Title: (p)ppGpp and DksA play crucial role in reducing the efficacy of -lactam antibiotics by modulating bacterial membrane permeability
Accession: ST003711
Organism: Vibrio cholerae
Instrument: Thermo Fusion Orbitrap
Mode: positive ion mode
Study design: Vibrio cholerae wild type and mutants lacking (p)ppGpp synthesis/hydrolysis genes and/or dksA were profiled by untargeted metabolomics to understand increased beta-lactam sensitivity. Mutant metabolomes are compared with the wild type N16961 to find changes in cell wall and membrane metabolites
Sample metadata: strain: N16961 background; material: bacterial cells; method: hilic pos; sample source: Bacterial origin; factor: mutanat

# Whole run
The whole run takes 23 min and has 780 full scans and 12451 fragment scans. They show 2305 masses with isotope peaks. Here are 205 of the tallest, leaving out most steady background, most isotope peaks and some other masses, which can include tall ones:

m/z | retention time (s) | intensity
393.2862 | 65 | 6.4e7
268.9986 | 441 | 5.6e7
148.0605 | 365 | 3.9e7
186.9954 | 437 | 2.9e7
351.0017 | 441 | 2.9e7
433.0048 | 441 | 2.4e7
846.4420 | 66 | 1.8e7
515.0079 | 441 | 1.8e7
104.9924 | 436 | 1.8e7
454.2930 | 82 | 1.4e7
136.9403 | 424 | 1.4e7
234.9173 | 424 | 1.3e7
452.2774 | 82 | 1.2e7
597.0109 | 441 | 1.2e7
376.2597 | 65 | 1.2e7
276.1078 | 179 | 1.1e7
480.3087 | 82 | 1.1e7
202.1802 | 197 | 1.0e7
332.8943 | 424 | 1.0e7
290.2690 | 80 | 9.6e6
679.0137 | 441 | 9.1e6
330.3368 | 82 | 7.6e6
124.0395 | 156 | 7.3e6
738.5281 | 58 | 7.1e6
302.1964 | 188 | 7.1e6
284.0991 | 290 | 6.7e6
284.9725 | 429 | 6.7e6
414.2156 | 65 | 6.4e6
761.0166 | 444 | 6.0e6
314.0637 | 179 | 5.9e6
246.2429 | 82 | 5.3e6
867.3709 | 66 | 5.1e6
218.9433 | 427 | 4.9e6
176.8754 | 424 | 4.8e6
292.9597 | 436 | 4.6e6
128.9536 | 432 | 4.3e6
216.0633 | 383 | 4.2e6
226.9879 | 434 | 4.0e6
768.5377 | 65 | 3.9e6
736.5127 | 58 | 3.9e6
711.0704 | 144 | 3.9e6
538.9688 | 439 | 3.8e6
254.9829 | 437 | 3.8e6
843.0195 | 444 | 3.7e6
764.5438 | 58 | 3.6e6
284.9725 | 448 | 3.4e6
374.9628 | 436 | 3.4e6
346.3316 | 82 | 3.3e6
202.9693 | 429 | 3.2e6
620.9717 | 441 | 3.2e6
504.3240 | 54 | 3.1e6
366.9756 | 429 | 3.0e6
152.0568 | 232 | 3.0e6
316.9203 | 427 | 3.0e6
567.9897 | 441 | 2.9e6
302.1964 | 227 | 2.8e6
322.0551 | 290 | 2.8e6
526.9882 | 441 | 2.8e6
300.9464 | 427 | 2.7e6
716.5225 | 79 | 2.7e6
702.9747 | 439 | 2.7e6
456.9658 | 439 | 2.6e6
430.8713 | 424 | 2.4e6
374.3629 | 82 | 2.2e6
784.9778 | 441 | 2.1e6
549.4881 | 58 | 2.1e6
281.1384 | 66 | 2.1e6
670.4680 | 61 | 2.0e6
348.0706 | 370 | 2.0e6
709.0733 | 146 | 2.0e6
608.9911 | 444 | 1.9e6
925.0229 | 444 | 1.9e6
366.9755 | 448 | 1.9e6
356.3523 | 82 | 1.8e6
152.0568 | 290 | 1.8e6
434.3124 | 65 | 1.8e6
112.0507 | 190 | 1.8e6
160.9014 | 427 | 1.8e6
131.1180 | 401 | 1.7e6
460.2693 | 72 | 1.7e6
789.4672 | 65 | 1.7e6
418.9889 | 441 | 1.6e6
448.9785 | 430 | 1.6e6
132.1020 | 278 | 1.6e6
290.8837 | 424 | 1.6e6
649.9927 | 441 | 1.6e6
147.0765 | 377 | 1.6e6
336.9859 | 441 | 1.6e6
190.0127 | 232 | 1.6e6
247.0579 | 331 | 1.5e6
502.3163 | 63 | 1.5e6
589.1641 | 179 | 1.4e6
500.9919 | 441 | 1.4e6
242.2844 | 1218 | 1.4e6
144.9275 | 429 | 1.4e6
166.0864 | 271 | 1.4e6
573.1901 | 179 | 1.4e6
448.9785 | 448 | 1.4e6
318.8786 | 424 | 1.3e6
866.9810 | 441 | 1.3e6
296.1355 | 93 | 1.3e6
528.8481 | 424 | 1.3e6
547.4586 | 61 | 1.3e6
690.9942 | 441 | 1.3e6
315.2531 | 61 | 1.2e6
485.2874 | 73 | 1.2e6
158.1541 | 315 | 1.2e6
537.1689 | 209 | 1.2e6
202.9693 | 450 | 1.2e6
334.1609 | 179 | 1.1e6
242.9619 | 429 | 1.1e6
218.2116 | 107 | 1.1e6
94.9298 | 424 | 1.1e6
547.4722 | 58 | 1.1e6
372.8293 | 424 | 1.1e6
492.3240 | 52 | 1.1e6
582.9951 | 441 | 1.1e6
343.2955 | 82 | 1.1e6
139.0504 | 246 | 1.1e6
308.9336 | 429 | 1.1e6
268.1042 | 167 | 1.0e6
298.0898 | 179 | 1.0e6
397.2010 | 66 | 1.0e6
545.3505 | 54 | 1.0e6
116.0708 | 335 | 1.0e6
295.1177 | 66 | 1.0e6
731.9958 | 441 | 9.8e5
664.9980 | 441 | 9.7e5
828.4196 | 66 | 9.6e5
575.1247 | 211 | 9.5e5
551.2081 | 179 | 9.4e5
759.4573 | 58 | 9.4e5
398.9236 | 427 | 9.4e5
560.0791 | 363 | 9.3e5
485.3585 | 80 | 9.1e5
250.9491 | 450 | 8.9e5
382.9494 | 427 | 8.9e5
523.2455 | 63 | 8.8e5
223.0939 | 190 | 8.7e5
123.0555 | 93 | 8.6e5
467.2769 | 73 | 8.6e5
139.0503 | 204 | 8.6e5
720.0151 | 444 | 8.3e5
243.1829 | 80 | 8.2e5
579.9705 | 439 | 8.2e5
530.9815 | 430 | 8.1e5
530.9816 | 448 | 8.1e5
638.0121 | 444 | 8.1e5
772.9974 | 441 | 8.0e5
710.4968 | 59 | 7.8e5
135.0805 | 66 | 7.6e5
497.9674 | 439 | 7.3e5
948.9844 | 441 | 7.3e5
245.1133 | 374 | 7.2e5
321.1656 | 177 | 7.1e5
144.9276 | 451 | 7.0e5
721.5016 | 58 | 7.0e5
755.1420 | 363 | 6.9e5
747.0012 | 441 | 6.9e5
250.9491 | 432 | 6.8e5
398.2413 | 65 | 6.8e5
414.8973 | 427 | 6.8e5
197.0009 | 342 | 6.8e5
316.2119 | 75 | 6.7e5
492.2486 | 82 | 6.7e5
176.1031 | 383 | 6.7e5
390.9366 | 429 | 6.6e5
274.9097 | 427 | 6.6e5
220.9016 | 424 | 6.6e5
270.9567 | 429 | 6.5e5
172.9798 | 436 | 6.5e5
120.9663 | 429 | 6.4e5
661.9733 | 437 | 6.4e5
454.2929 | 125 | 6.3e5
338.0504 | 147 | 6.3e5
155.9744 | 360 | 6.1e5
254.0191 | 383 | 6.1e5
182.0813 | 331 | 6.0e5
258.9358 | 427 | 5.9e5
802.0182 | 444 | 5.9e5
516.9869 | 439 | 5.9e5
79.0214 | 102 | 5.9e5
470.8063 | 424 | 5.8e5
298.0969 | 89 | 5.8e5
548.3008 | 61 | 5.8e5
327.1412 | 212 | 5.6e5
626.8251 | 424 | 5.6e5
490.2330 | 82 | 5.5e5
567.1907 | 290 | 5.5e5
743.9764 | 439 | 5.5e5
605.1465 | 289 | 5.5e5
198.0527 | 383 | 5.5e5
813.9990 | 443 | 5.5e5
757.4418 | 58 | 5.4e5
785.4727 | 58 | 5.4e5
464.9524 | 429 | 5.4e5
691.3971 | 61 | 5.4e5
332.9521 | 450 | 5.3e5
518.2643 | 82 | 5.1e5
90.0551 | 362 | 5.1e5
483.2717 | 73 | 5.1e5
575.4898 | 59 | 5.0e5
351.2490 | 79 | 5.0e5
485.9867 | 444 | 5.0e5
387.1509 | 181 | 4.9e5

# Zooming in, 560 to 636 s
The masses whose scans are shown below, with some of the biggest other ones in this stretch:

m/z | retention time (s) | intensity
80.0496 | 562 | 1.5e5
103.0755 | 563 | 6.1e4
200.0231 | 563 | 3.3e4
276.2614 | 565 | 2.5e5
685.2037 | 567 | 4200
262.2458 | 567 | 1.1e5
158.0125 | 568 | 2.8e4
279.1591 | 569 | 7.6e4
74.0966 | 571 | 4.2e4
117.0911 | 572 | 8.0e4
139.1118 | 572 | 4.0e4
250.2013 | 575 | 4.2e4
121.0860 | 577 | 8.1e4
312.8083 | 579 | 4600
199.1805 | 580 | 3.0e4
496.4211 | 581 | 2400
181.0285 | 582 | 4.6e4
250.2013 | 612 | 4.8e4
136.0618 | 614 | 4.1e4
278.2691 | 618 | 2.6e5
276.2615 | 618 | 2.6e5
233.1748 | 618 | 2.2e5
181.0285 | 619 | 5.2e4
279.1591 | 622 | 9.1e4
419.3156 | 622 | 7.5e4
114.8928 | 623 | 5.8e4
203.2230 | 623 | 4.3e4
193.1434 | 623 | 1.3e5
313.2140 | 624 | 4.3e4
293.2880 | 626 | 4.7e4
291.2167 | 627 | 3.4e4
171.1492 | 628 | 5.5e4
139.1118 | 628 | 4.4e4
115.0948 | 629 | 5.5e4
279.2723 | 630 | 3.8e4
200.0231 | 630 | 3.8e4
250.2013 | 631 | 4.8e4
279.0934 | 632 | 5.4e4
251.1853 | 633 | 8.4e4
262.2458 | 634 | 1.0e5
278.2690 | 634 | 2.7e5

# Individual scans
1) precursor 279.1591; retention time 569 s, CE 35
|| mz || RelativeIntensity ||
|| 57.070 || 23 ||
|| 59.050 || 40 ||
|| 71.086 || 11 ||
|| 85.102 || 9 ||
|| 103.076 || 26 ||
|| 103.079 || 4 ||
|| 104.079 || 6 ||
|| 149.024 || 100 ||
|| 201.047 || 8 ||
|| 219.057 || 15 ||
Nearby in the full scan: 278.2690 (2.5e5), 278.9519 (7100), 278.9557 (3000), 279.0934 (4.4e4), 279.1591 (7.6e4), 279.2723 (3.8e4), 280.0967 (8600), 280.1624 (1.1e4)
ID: Ion C16H23O4+, likely [M+H]+ of C16H22O4; structure open. Likely class: Benzene and substituted derivatives. The spectrum may be mixed.
Peak assignments: 149.024 C8H5O3+ loss of C8H18O; 103.076 C5H11O2+ loss of C11H12O2; 85.102 C6H13+ loss of C10H10O4; 71.086 C5H11+; 59.050 C3H7O+; 57.070 C4H9+
Chance of each structure for C16H22O4 [M+H]+: Octyl hydrogen phthalate, CCCCCCCCOC(=O)c1ccccc1C(=O)O (0.15); Diisobutyl phthalate, CC(C)COC(=O)c1ccccc1C(=O)OCC(C)C (0.07); Dibutyl phthalate, CCCCOC(=O)c1ccccc1C(=O)OCCCC (0.05); not listed (0.73)

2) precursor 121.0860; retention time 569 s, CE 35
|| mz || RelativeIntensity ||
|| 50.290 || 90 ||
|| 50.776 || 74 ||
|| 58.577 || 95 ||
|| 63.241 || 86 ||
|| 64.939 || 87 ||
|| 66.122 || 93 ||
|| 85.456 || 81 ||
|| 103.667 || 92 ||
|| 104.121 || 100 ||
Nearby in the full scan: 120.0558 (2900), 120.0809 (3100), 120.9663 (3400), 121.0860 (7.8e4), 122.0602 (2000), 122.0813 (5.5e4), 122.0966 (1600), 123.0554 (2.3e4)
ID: Tentative composition C5H13O3+. This scan alone may not settle the call. Much of the strong signal is not assigned to this ion.

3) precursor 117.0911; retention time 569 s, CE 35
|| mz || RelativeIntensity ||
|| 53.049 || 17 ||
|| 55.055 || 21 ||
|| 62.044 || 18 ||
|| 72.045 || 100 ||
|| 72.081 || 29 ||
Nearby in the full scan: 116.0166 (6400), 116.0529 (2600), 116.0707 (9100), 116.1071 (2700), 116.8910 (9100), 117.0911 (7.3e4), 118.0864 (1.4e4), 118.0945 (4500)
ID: Ion formula C6H13O2+; adduct and structure open. Much of the strong signal is not assigned to this ion.

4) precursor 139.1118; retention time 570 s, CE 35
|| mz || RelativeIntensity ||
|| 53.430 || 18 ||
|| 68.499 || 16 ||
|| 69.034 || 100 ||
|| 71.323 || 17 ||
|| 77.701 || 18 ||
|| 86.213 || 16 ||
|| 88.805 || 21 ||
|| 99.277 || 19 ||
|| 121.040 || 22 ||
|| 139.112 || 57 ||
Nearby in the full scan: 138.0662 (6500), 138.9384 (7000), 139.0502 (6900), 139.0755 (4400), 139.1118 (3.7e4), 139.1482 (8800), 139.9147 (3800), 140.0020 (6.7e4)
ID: Ion C9H15O+, likely [M+H]+ of C9H14O; structure open. Much of the strong signal is not assigned to this ion.

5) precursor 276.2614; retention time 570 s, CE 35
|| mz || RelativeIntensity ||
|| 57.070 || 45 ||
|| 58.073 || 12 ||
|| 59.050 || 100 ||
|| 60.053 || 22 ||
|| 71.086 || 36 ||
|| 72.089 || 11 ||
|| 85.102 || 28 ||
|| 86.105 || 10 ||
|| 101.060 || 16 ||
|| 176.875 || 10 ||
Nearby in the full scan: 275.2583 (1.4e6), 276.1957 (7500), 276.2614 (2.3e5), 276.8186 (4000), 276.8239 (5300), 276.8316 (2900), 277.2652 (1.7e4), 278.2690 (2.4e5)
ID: Ion C16H35O3+, likely [M+H]+ of C16H34O3; structure open. What was isolated is the M+1 isotope of that ion.

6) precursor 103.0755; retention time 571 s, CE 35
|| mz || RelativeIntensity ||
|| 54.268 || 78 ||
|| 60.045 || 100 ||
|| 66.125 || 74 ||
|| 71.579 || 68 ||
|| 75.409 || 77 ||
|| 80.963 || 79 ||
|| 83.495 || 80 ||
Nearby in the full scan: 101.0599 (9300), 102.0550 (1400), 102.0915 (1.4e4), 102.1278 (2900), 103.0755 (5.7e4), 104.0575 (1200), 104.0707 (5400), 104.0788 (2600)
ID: Ion formula C5H11O2+; adduct and structure open. This scan alone may not settle the call. Much of the strong signal is not assigned to this ion.

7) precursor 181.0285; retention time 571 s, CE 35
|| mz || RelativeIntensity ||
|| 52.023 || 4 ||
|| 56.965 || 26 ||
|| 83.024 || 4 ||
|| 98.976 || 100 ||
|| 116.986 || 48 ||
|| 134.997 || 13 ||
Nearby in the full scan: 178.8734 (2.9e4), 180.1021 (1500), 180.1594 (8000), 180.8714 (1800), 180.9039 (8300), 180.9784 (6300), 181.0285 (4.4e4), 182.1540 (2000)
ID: Likely inorganic or metal-containing ion.

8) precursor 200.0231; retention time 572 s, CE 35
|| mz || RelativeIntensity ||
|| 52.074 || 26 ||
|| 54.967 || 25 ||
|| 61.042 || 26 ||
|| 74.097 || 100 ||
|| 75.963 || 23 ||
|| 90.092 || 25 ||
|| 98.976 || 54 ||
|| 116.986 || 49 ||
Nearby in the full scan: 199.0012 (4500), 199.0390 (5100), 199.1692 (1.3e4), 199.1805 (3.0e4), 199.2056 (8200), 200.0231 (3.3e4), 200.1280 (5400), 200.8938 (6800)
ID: Likely inorganic or metal-containing ion. This scan alone may not settle the call.

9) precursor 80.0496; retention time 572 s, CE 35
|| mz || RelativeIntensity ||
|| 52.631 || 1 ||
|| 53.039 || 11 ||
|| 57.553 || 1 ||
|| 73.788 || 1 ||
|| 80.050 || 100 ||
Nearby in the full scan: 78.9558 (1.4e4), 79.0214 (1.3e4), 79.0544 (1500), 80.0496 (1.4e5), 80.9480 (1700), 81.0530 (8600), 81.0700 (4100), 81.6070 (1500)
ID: Ion formula C5H6N+; adduct and structure open. This scan alone may not settle the call.
Peak assignments: 80.050 C5H6N+ precursor; 53.039 C4H5+ loss of HCN

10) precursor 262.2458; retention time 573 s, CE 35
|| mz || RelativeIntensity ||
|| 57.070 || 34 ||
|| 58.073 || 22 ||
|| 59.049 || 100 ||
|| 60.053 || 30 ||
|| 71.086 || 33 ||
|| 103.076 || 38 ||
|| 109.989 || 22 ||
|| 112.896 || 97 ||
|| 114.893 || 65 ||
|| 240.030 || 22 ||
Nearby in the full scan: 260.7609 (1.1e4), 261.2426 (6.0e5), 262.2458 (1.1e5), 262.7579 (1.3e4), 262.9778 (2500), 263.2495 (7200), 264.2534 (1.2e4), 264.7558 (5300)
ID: Ion formula C15H33O3+; adduct and structure open. What was isolated is the M+1 isotope of that ion.

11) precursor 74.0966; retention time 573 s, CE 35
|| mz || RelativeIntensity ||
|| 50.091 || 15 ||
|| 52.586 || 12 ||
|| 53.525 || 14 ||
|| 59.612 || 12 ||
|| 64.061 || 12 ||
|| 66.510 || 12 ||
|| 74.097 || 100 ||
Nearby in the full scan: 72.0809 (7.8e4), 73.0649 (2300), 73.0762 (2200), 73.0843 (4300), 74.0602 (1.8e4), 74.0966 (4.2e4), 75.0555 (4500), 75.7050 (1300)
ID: Tentative composition C4H12N+. This scan alone may not settle the call.

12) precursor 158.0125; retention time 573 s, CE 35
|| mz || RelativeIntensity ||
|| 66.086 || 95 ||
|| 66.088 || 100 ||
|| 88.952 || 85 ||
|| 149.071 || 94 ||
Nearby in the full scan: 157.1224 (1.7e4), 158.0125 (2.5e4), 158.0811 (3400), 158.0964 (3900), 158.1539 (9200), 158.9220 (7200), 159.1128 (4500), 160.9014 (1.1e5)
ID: Likely inorganic or metal-containing ion. This scan alone may not settle the call.

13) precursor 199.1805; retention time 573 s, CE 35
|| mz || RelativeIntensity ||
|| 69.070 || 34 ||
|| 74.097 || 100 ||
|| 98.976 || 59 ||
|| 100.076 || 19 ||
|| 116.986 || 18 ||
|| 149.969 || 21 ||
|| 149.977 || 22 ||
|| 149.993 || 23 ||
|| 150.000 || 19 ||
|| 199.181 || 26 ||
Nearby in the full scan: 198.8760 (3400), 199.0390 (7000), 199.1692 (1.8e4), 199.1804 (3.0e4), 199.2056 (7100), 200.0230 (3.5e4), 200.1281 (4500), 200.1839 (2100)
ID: Ion formula C11H23N2O+; adduct and structure open. This scan alone may not settle the call. Much of the strong signal is not assigned to this ion. The spectrum may be mixed.

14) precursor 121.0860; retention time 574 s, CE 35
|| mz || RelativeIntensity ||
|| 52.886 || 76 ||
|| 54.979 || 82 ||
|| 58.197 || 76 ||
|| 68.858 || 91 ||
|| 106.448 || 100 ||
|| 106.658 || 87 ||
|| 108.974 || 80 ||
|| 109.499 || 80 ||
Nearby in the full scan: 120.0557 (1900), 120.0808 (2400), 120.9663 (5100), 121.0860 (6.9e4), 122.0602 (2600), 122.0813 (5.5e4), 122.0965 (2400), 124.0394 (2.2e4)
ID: Tentative composition C5H13O3+. This scan alone may not settle the call. Much of the strong signal is not assigned to this ion.

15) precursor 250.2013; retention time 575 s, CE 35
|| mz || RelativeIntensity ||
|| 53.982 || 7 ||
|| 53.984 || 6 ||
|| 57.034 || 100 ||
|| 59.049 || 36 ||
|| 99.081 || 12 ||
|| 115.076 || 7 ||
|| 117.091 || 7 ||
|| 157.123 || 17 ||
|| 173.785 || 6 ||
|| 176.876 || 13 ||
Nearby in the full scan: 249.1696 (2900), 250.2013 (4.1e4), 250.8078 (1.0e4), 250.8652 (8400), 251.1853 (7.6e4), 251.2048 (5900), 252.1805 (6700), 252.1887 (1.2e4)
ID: Tentative composition C12H28NO4+.
Peak assignments: 157.123 C9H17O2+; 117.091 C6H13O2+ loss of C6H15NO2; 115.076 C6H11O2+; 99.081 C6H11O+; 59.049 C3H7O+ loss of C9H21NO3; 57.034 C3H5O+
Chance of each structure for C12H24O4 [M+NH4]+: C=CCOCC(C)OCC(C)OCC(C)O (0.31); 2-[2-(2-prop-2-enoxypropoxy)propoxy]propan-1-ol, C=CCOC(C)COC(C)COC(C)CO (0.05); not listed (0.64)

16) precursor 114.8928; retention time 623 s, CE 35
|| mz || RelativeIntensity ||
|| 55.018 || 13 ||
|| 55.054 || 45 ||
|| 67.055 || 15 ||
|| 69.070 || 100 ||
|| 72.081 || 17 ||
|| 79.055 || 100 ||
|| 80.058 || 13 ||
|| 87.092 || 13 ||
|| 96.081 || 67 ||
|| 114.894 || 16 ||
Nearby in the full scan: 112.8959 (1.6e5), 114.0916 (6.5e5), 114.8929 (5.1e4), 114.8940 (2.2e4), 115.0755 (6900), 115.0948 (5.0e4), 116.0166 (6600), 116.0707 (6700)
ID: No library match. No formula scored well. The spectrum may be mixed.

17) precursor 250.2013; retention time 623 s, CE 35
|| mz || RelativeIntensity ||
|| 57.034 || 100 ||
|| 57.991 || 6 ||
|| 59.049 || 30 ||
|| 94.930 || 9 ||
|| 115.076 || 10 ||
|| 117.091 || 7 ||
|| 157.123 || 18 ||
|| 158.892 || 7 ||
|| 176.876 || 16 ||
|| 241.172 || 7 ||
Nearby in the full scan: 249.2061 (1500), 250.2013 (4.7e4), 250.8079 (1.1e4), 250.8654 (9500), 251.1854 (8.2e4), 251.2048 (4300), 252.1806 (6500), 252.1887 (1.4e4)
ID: Tentative composition C12H28NO4+.
Peak assignments: 157.123 C9H17O2+; 117.091 C6H13O2+ loss of C6H15NO2; 115.076 C6H11O2+; 59.049 C3H7O+ loss of C9H21NO3; 57.034 C3H5O+
Chance of each structure for C12H24O4 [M+NH4]+: C=CCOCC(C)OCC(C)OCC(C)O (0.31); 2-[2-(2-prop-2-enoxypropoxy)propoxy]propan-1-ol, C=CCOC(C)COC(C)COC(C)CO (0.05); not listed (0.64)

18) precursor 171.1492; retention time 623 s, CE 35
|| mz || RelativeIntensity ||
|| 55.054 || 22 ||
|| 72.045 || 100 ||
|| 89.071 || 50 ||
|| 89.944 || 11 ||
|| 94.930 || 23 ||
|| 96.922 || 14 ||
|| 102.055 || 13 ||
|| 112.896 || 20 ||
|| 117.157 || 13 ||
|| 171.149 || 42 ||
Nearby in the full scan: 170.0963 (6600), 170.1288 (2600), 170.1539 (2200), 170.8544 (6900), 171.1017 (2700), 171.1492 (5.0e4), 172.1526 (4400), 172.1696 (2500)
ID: Tentatively 3-Cyclohexyl-1,1-dimethylurea, CN(C)C(=O)NC1CCCCC1 (C9H18N2O, [M+H]+).
Peak assignments: 171.149 C9H19N2O+ precursor; 89.071 C3H9N2O+ loss of C6H10; 72.045 C3H6NO+ loss of C6H13N; 55.054 C4H7+ loss of C5H12N2O
Chance of each structure for C9H18N2O [M+H]+: 3-Cyclohexyl-1,1-dimethylurea, CN(C)C(=O)NC1CCCCC1 (0.59); N,N,4,4,6-pentamethyl-5,6-dihydro-1,3-oxazin-2-amine, CC1CC(C)(C)N=C(N(C)C)O1 (0.05); not listed (0.36)

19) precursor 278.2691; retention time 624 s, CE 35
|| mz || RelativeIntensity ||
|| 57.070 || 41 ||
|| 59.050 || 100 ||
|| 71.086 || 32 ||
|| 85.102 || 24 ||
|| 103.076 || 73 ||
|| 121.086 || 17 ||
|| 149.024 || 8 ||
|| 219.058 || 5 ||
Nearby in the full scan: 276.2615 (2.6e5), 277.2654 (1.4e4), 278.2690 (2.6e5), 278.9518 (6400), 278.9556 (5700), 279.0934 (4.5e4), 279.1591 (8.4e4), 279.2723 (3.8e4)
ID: [M+NH4]+ of C15H32O3; a weak lead is 1-[2-(2-methoxyethoxy)ethoxy]decane, CCCCCCCCCCOCCOCCOC or something close to it. Likely class: Organooxygen compounds.
Peak assignments: 121.086 C5H13O3+ loss of C10H23N; 103.076 C5H11O2+; 85.102 C6H13+; 71.086 C5H11+; 59.050 C3H7O+; 57.070 C4H9+

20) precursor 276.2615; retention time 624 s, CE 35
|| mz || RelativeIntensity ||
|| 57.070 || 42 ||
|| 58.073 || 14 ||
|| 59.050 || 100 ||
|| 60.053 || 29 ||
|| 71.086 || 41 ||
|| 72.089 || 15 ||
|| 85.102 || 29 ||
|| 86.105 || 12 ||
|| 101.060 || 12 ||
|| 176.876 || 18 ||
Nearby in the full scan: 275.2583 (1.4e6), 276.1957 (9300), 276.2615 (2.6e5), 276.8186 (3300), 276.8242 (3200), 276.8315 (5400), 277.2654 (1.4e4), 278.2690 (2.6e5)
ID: Ion C16H35O3+, likely [M+H]+ of C16H34O3; structure open. What was isolated is the M+1 isotope of that ion.

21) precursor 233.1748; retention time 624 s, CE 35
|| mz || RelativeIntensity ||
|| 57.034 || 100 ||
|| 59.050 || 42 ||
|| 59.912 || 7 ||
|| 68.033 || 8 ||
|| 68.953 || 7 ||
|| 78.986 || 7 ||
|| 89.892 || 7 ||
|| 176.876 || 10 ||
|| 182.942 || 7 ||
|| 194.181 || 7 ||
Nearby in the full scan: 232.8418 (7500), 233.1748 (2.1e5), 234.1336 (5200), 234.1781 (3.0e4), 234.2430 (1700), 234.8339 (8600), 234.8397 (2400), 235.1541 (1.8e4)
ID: Ion formula C12H25O4+; adduct and structure open. This scan alone may not settle the call.
Peak assignments: 59.050 C3H7O+ loss of C9H18O3; 57.034 C3H5O+ loss of C9H20O3

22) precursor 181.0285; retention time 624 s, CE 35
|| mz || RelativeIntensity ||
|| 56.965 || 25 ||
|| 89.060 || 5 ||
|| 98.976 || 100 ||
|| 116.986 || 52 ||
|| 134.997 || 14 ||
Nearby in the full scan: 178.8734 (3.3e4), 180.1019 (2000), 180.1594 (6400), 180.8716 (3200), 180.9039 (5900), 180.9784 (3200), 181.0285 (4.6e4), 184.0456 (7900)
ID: Likely inorganic or metal-containing ion.

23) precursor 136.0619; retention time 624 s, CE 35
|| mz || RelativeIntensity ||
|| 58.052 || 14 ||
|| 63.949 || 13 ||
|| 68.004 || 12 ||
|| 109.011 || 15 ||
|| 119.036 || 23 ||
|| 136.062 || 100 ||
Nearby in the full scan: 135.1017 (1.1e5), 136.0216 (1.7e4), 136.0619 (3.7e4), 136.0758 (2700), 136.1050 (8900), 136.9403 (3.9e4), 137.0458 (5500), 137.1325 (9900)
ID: Ion formula C5H6N5+; adduct and structure open.

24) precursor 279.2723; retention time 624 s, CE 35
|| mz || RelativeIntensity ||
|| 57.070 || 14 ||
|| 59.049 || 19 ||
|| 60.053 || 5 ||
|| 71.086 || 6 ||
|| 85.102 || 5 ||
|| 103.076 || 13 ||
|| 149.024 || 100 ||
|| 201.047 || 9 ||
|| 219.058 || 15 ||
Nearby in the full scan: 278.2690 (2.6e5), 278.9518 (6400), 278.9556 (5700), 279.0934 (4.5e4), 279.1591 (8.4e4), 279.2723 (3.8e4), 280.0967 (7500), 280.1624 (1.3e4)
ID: Ion formula C15H36NO3+; adduct and structure open. What was isolated is the M+1 isotope of that ion. The spectrum may be mixed.

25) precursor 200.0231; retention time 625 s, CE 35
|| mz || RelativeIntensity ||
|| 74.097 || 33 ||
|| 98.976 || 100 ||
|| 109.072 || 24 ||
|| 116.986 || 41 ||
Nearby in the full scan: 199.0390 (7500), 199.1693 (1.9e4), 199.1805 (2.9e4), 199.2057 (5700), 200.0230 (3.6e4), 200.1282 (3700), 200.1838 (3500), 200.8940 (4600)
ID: Likely inorganic or metal-containing ion.

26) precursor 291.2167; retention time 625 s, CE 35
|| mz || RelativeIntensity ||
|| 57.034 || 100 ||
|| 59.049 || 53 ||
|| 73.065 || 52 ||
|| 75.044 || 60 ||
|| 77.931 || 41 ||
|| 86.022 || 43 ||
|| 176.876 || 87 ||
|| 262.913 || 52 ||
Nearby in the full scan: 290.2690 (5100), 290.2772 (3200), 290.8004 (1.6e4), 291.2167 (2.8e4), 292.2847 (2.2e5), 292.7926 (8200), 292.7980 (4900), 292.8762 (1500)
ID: Tentative composition C15H31O5+.
Peak assignments: 75.044 C3H7O2+; 73.065 C4H9O+; 59.049 C3H7O+; 57.034 C3H5O+
Chance of each structure for C15H30O5 [M+H]+: 2-[(5,5,5-triethoxy-4-methylpentoxy)methyl]oxirane, CCOC(OCC)(OCC)C(C)CCCOCC1CO1 (0.11); 2-[2-[(2S)-2-(methoxymethoxy)octoxy]ethoxymethyl]oxirane, CCCCCCC(COCCOCC1CO1)OCOC (0.03); not listed (0.86)

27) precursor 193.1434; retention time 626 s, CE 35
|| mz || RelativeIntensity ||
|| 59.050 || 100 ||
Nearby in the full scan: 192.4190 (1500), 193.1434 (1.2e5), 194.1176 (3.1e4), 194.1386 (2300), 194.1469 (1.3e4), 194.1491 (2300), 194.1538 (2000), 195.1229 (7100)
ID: Tentative composition C9H21O4+.
Peak assignments: 59.050 C3H7O+ loss of C6H14O3
Chance of each structure for C9H20O4 [M+H]+: 3-[3-(3-hydroxypropoxy)propoxy]propan-1-ol, OCCCOCCCOCCCO (0.13); CC(CO)OCCCOCCCO (in silico) (0.05); not listed (0.82)

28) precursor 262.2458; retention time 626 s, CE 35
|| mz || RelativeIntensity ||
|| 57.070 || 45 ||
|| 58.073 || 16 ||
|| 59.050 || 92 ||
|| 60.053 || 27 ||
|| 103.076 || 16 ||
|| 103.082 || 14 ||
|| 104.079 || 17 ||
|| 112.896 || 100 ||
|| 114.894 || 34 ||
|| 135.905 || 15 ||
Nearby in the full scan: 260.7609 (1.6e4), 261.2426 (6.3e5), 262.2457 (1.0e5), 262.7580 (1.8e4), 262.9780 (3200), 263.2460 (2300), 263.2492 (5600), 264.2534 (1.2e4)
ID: Ion formula C15H33O3+; adduct and structure open. What was isolated is the M+1 isotope of that ion.

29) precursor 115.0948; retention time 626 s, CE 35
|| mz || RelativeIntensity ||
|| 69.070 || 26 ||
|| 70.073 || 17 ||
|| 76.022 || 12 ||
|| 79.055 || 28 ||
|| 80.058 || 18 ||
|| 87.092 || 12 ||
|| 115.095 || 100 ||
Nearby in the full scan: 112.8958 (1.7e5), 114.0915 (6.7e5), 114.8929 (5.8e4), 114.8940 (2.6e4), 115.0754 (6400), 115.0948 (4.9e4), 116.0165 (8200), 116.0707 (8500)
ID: Ion formula C6H12NO+; adduct and structure open. What was isolated is the M+1 isotope of that ion. The spectrum may be mixed.

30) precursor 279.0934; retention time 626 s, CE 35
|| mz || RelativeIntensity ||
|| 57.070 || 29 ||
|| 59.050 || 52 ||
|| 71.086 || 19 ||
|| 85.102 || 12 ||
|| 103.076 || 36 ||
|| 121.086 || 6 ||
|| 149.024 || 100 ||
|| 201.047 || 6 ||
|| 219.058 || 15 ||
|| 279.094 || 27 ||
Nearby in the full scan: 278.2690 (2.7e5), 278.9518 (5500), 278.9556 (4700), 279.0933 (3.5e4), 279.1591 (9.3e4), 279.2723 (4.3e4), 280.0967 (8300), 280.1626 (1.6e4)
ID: Tentative composition C18H16OP+. Much of the strong signal is not assigned to this ion. The spectrum may be mixed.

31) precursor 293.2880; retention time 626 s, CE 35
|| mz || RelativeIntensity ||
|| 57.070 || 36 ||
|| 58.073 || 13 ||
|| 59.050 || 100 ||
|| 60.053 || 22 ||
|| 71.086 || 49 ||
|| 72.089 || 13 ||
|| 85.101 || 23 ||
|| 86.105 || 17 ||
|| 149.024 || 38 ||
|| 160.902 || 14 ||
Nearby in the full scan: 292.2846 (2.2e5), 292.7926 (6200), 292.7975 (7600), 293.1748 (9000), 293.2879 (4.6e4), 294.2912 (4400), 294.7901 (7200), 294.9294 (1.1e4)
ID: Ion C16H38NO3+, likely [M+NH4]+ of C16H34O3; structure open. What was isolated is the M+1 isotope of that ion.

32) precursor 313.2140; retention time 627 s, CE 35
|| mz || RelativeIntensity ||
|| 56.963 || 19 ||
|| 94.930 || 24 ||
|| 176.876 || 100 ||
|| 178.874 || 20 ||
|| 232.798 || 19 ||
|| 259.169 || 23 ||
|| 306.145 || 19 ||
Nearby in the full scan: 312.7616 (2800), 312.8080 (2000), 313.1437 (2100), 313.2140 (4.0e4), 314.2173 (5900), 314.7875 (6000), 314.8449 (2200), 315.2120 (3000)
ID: Ion formula C16H34KO3+; adduct and structure open. Another ion of the same compound would help confirm this. Much of the strong signal is not assigned to this ion.

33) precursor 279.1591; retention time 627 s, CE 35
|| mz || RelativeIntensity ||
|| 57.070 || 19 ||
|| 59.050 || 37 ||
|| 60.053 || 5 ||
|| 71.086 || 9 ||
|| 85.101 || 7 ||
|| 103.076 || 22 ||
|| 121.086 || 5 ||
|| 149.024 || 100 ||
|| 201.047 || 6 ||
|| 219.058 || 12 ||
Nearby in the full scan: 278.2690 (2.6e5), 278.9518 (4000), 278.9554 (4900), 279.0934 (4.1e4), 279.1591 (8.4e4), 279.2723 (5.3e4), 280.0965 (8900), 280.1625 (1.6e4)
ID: Ion C16H23O4+, likely [M+H]+ of C16H22O4; structure open. Likely class: Benzene and substituted derivatives. The spectrum may be mixed.
Peak assignments: 149.024 C8H5O3+ loss of C8H18O; 121.086 C5H13O3+ loss of C11H10O; 103.076 C5H11O2+ loss of C11H12O2; 85.101 C6H13+ loss of C10H10O4; 71.086 C5H11+; 59.050 C3H7O+; 57.070 C4H9+
Chance of each structure for C16H22O4 [M+H]+: Octyl hydrogen phthalate, CCCCCCCCOC(=O)c1ccccc1C(=O)O (0.16); Diisobutyl phthalate, CC(C)COC(=O)c1ccccc1C(=O)OCC(C)C (0.08); Dibutyl phthalate, CCCCOC(=O)c1ccccc1C(=O)OCCCC (0.06); not listed (0.70)

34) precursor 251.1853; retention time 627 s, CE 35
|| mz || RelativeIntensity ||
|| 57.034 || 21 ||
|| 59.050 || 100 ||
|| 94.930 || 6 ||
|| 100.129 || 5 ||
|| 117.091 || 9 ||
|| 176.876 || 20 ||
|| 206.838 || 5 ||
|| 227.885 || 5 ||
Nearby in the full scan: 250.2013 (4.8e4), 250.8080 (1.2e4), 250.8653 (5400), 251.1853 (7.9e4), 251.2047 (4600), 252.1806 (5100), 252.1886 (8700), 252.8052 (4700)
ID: Tentatively Tetrapropylene glycol, CC(O)COC(C)COC(C)COC(C)CO (C12H26O5, [M+H]+). Likely class: Organooxygen compounds.
Peak assignments: 117.091 C6H13O2+ loss of C6H14O3; 59.050 C3H7O+ loss of C9H20O4; 57.034 C3H5O+
Chance of each structure for C12H26O5 [M+H]+: Tetrapropylene glycol, CC(O)COC(C)COC(C)COC(C)CO (0.53); CC(O)COC(C)COCC(C)OCC(C)O (0.06); 1-[2-[2-(2-hydroxypropoxy)propoxy]propoxy]propan-2-ol, CC(O)COCC(C)OCC(C)OCC(C)O (0.05); CC(O)COCC(C)OC(C)COCC(C)O (0.05); 3-[3-[3-(3-hydroxypropoxy)propoxy]propoxy]propan-1-ol, OCCCOCCCOCCCOCCCO (0.05); not listed (0.26)

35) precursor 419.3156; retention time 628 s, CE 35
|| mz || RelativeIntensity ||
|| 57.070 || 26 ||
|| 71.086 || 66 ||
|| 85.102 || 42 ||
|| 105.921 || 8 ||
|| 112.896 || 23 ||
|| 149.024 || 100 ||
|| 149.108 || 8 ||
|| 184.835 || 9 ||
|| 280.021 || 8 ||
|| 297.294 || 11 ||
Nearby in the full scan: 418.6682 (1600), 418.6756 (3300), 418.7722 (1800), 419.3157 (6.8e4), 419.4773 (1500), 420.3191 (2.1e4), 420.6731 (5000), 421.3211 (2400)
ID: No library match. Ranked ion formulas (unconfirmed): C26H43O4+ 0.78. The first would be C26H42O4 as [M+H]+. Assuming C26H43O4+: fragment formulas: 149.024 C8H5O3+, 85.102 C6H13+, 71.086 C5H11+, 57.070 C4H9+.

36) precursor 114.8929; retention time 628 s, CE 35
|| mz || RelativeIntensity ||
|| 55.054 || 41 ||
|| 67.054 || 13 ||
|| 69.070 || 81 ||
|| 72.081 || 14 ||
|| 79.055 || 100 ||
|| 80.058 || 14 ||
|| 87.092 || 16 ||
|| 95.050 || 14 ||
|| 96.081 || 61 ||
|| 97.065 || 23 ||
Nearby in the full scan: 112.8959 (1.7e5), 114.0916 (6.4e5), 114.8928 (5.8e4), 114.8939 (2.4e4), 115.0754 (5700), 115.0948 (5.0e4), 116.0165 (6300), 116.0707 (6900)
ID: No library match. No formula scored well. The spectrum may be mixed.

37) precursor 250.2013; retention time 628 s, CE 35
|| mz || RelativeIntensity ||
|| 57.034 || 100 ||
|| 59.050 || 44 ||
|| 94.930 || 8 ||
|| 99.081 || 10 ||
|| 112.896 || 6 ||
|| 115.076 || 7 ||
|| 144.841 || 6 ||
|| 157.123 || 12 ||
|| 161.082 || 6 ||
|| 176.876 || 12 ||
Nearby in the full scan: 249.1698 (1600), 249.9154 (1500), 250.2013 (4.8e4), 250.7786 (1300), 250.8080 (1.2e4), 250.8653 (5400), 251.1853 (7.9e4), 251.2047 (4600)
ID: Tentative composition C12H28NO4+.
Peak assignments: 157.123 C9H17O2+; 115.076 C6H11O2+; 99.081 C6H11O+; 59.050 C3H7O+ loss of C9H21NO3; 57.034 C3H5O+
Chance of each structure for C12H24O4 [M+NH4]+: C=CCOCC(C)OCC(C)OCC(C)O (0.31); 2-[2-(2-prop-2-enoxypropoxy)propoxy]propan-1-ol, C=CCOC(C)COC(C)COC(C)CO (0.05); not listed (0.64)

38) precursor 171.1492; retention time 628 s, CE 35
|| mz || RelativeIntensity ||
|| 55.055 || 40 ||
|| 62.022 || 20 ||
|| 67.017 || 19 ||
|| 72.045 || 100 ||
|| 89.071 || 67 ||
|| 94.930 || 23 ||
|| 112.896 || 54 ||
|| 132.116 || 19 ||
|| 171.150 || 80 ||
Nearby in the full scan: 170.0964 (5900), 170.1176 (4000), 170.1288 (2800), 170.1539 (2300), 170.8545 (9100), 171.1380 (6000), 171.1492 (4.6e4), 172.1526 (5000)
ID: Tentatively 3-Cyclohexyl-1,1-dimethylurea, CN(C)C(=O)NC1CCCCC1 (C9H18N2O, [M+H]+).
Peak assignments: 171.150 C9H19N2O+ precursor; 89.071 C3H9N2O+ loss of C6H10; 72.045 C3H6NO+ loss of C6H13N; 67.017 C4H3O+; 55.055 C4H7+ loss of C5H12N2O
Chance of each structure for C9H18N2O [M+H]+: 3-Cyclohexyl-1,1-dimethylurea, CN(C)C(=O)NC1CCCCC1 (0.59); N,N,4,4,6-pentamethyl-5,6-dihydro-1,3-oxazin-2-amine, CC1CC(C)(C)N=C(N(C)C)O1 (0.05); not listed (0.36)

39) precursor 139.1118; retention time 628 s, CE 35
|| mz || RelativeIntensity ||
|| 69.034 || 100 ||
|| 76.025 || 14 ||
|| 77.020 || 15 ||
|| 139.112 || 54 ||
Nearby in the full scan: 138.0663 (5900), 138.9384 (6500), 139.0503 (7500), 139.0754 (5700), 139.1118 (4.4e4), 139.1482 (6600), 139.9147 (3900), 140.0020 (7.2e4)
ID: Ion C9H15O+, likely [M+H]+ of C9H14O; structure open.
Peak assignments: 139.112 C9H15O+ precursor; 69.034 C4H5O+ loss of C5H10
Chance of each structure for C9H14O [M+H]+: Isophorone, CC1=CC(=O)CC(C)(C)C1 (0.37); not listed (0.63)

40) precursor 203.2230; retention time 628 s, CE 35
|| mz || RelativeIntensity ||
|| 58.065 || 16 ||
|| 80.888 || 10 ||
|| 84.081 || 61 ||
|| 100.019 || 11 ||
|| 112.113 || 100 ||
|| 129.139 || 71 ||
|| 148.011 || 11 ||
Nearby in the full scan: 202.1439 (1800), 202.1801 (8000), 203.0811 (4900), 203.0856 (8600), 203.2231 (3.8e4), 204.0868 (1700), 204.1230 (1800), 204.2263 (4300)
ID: C10H26N4, seen as [M+H]+; assigned to Spermine, NCCCNCCCCNCCCN. Likely class: Organonitrogen compounds.
Peak assignments: 129.139 C7H17N2+ loss of C3H10N2; 84.081 C5H10N+; 58.065 C3H8N+ loss of C7H19N3
Chance of each structure for C10H26N4 [M+H]+: Spermine, NCCCNCCCCNCCCN (0.91); not listed (0.09)

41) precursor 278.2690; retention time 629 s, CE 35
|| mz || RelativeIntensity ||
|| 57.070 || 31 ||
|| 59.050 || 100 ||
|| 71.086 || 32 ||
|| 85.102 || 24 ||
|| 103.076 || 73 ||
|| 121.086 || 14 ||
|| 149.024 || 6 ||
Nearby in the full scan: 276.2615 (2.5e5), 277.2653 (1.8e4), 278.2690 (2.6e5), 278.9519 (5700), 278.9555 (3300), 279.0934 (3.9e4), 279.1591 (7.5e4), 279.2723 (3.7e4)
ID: [M+NH4]+ of C15H32O3; a weak lead is 1-[2-(2-methoxyethoxy)ethoxy]decane, CCCCCCCCCCOCCOCCOC or something close to it. Likely class: Organooxygen compounds.
Peak assignments: 121.086 C5H13O3+ loss of C10H23N; 103.076 C5H11O2+; 85.102 C6H13+; 71.086 C5H11+; 59.050 C3H7O+; 57.070 C4H9+

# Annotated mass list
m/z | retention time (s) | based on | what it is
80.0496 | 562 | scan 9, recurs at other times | probably C5H6N+ (perhaps background, or a peak's tail)
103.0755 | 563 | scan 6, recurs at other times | probably C5H11O2+ (the spectrum may be mixed) (perhaps background, or a peak's tail)
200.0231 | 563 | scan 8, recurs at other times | probably an inorganic or metal-containing ion (perhaps background, or a peak's tail)
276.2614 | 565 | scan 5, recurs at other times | perhaps an isotope peak of C16H35O3+ (perhaps background, or a peak's tail)
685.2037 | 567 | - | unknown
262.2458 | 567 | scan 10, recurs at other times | perhaps an isotope peak of C15H33O3+ (perhaps background, or a peak's tail)
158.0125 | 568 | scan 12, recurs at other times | probably an inorganic or metal-containing ion (perhaps background, or a peak's tail)
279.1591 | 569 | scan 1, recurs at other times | probably C16H22O4 [M+H]+ (the spectrum may be mixed) (perhaps background, or a peak's tail)
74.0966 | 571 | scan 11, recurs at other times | tentatively C4H12N+ (perhaps background, or a peak's tail)
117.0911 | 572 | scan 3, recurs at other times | probably C6H13O2+ (the spectrum may be mixed) (perhaps background, or a peak's tail)
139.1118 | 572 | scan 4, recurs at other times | probably C9H14O [M+H]+ (the spectrum may be mixed) (perhaps background, or a peak's tail)
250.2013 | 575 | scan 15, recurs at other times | tentatively C12H28NO4+ (perhaps background, or a peak's tail)
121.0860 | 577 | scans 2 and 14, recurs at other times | tentatively C5H13O3+ (the spectrum may be mixed) (perhaps background, or a peak's tail)
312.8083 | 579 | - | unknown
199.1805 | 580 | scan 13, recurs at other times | probably C11H23N2O+ (the spectrum may be mixed) (perhaps background, or a peak's tail)
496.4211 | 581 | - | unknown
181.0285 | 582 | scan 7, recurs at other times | probably an inorganic or metal-containing ion (perhaps background, or a peak's tail)
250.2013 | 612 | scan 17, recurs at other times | tentatively C12H28NO4+ (perhaps background, or a peak's tail)
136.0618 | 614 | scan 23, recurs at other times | probably C5H6N5+ (perhaps background, or a peak's tail)
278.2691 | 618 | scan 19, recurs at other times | tentatively 1-[2-(2-methoxyethoxy)ethoxy]decane or an isomer, C15H32O3 [M+NH4]+, usually a lab contaminant (perhaps background, or a peak's tail)
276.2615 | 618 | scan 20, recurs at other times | perhaps an isotope peak of C16H35O3+ (perhaps background, or a peak's tail)
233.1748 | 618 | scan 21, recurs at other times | probably C12H25O4+ (perhaps background, or a peak's tail)
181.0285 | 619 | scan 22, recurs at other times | probably an inorganic or metal-containing ion (perhaps background, or a peak's tail)
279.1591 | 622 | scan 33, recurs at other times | probably C16H22O4 [M+H]+ (the spectrum may be mixed) (perhaps background, or a peak's tail)
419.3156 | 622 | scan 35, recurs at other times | unknown (perhaps background, or a peak's tail)
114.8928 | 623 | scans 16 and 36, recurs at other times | unknown (perhaps background, or a peak's tail)
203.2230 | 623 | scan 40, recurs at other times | Spermine, C10H26N4 [M+H]+ (perhaps background, or a peak's tail)
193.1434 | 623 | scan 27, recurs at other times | tentatively C9H21O4+ (perhaps background, or a peak's tail)
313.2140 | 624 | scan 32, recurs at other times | probably C16H34KO3+ (the spectrum may be mixed) (perhaps background, or a peak's tail)
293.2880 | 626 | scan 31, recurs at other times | perhaps an isotope peak of C16H38NO3+ (perhaps background, or a peak's tail)
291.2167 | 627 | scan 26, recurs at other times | tentatively C15H31O5+ (perhaps background, or a peak's tail)
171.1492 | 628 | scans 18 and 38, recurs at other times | tentatively 3-Cyclohexyl-1,1-dimethylurea, C9H18N2O [M+H]+ (perhaps background, or a peak's tail)
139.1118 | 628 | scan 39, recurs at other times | probably C9H14O [M+H]+ (perhaps background, or a peak's tail)
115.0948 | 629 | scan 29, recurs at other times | perhaps an isotope peak of C6H12NO+ (perhaps background, or a peak's tail)
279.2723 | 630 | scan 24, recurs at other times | perhaps an isotope peak of C15H36NO3+ (perhaps background, or a peak's tail)
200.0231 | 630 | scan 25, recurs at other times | probably an inorganic or metal-containing ion (perhaps background, or a peak's tail)
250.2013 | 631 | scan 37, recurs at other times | tentatively C12H28NO4+ (perhaps background, or a peak's tail)
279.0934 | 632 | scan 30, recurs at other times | tentatively C18H16OP+ (the spectrum may be mixed) (perhaps background, or a peak's tail)
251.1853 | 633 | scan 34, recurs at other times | tentatively Tetrapropylene glycol, C12H26O5 [M+H]+, usually a lab contaminant (perhaps background, or a peak's tail)
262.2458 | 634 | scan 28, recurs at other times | perhaps an isotope peak of C15H33O3+ (perhaps background, or a peak's tail)
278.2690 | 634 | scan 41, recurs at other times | tentatively 1-[2-(2-methoxyethoxy)ethoxy]decane or an isomer, C15H32O3 [M+NH4]+, usually a lab contaminant (perhaps background, or a peak's tail)